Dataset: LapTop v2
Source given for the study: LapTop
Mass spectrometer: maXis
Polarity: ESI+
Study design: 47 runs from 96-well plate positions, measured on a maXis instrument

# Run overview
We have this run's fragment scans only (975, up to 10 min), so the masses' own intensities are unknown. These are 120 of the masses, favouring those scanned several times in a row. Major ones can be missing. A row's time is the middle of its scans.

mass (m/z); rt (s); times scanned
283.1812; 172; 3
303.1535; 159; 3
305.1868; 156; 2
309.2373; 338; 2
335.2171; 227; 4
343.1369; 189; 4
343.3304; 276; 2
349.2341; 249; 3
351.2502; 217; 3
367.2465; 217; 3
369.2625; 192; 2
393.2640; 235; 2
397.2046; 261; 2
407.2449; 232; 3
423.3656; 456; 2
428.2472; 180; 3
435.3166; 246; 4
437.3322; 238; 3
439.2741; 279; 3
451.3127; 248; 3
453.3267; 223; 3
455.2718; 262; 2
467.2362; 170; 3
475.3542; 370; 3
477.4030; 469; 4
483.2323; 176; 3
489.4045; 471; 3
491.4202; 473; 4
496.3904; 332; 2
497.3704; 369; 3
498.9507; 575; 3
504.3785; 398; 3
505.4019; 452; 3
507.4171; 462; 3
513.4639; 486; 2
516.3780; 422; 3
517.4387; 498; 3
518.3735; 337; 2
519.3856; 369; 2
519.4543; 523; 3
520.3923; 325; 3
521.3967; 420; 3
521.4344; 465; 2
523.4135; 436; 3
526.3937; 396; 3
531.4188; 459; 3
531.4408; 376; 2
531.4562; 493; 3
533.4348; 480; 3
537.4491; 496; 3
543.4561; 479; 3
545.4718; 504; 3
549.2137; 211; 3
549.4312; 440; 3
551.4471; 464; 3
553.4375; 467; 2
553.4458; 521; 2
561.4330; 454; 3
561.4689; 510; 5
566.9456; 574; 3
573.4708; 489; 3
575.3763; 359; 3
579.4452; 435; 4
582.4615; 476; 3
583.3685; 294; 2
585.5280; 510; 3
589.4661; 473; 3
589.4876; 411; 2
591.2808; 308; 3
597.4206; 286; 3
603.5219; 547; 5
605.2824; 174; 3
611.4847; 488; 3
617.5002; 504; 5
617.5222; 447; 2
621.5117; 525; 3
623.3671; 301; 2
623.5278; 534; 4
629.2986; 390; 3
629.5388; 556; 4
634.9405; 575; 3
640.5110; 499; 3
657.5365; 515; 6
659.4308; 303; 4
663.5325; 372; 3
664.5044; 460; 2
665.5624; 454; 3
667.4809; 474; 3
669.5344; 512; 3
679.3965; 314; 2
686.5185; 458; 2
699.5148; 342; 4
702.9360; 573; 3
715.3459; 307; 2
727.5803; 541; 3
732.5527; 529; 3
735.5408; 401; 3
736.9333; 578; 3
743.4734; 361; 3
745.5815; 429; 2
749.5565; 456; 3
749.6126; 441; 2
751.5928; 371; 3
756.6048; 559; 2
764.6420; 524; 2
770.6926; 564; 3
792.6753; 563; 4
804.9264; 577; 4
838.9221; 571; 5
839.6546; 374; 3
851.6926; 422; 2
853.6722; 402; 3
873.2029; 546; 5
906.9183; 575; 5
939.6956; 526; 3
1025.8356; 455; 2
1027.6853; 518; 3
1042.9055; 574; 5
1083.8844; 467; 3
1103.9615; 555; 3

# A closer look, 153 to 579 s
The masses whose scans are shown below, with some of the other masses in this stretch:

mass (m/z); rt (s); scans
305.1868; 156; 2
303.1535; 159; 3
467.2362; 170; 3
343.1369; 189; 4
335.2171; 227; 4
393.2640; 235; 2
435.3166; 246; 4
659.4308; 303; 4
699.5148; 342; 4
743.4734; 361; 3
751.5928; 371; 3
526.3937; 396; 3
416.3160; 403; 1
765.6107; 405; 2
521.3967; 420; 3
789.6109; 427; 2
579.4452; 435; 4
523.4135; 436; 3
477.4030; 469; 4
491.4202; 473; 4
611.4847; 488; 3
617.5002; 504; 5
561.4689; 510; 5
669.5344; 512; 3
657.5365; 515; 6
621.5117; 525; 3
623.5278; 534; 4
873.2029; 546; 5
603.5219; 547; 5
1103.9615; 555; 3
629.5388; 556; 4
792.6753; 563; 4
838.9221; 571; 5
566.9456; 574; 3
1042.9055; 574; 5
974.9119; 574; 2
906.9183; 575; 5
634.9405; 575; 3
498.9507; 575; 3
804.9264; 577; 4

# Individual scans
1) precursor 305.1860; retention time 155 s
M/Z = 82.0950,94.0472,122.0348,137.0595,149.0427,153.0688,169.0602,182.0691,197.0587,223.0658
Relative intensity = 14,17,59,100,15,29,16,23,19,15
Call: Fragment formulas: 169.0602 C7H9N2O3+, 137.0595 C8H9O2+. Best ion formula, uncertain: C17H25N2O3+.

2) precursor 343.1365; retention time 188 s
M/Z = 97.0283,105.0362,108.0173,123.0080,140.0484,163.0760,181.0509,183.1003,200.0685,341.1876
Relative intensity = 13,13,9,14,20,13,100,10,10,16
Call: Best ion formula, uncertain: C16H23O8+. A better scan would help confirm this.

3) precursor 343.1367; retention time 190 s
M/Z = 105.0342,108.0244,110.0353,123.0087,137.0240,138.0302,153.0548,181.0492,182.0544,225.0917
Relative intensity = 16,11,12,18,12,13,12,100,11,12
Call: Likely formula C16H22O8 ([M+H]+, ion C16H23O8+). A better scan would help confirm this.

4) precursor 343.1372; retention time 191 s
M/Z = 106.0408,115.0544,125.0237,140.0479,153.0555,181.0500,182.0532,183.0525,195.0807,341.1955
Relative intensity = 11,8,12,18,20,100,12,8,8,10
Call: Likely formula C16H22O8 ([M+H]+, ion C16H23O8+). A better scan would help confirm this.

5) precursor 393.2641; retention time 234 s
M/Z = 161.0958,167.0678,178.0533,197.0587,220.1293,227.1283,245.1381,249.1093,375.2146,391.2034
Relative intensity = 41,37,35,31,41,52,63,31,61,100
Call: Fragments: 245.1381 C12H21O5+, 227.1283 C12H19O4+, 161.0958 C11H13O+. Best ion formula, uncertain: C23H37O5+.

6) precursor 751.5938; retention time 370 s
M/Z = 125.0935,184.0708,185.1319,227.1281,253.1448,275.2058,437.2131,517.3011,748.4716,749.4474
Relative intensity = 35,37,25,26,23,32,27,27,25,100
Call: Fragment formulas: 227.1281 C12H19O4+, 185.1319 C14H17+. Best ion formula, uncertain: C40H84N2O8P+.

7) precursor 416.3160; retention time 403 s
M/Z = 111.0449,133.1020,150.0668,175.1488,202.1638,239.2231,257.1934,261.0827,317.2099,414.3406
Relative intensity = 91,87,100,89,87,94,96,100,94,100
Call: Assigned product ions: 175.1488 C13H19+, 133.1020 C10H13+, 111.0449 C6H7O2+. Best ion formula, uncertain: C26H42NO3+.

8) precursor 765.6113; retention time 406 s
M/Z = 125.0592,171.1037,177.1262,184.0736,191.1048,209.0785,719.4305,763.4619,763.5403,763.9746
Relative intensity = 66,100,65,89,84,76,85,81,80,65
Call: A weak lead: PC 33:0, C41H82NO8P, [M+NH4]+.

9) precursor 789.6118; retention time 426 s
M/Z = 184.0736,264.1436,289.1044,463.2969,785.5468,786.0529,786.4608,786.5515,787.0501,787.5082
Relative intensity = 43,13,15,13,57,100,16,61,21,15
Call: Fragment formulas: 289.1044 C9H22O8P+, 184.0736 C5H15NO4P+. Best ion formula, uncertain: C43H86N2O8P+.

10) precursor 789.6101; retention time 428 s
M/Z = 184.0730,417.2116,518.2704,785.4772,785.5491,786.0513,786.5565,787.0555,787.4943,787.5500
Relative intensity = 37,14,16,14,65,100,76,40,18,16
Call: Best ion formula, uncertain: C43H86N2O8P+. Much of the strong signal is not assigned to this ion.

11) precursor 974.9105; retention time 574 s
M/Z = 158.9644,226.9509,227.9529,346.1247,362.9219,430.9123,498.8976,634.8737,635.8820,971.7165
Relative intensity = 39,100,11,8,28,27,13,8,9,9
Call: Best ion formula, uncertain: C62H120NO6+. Much of the strong signal is not assigned to this ion.

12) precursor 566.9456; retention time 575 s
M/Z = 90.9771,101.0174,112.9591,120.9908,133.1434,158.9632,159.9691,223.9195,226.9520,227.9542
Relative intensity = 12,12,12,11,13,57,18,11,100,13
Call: Likely inorganic or metal-containing ion.

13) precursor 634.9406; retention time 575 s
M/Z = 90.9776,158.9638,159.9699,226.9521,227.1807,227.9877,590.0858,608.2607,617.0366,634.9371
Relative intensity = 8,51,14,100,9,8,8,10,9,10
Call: Likely inorganic or metal-containing ion. A better scan would help confirm this.

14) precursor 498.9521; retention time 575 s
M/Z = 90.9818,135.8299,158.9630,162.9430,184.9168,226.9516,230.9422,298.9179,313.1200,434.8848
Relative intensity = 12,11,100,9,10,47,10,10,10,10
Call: Likely inorganic or metal-containing ion.

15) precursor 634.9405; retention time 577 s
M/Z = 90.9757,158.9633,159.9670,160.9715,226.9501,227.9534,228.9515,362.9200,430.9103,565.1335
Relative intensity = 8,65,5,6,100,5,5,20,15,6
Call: Likely inorganic or metal-containing ion.

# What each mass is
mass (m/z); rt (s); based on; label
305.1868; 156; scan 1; tentatively C17H25N2O3+
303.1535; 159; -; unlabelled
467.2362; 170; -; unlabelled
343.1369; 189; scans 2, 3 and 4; probably C16H22O8 [M+H]+
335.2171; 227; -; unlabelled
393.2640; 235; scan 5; tentatively C23H37O5+
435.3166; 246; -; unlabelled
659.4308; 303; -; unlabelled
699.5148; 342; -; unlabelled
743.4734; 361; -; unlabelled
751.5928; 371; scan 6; tentatively C40H84N2O8P+
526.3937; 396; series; probably a PEG-type polymer or detergent, one of a series with steps of C2H4O
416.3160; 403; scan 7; tentatively C26H42NO3+
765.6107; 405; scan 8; tentatively PC 33:0, C41H82NO8P [M+NH4]+
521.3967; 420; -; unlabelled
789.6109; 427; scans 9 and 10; tentatively C43H86N2O8P+
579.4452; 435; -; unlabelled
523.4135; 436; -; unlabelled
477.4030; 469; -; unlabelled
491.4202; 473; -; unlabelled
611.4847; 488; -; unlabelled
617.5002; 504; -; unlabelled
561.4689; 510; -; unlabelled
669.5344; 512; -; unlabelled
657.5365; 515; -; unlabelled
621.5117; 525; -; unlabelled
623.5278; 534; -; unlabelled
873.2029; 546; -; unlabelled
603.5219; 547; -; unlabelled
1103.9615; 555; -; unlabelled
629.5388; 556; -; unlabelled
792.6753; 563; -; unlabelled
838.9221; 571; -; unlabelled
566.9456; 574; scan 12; probably an inorganic or metal-containing ion
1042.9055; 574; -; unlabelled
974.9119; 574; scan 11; tentatively C62H120NO6+ (the spectrum may be mixed)
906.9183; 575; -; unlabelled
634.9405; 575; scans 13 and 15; probably an inorganic or metal-containing ion
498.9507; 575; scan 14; probably an inorganic or metal-containing ion
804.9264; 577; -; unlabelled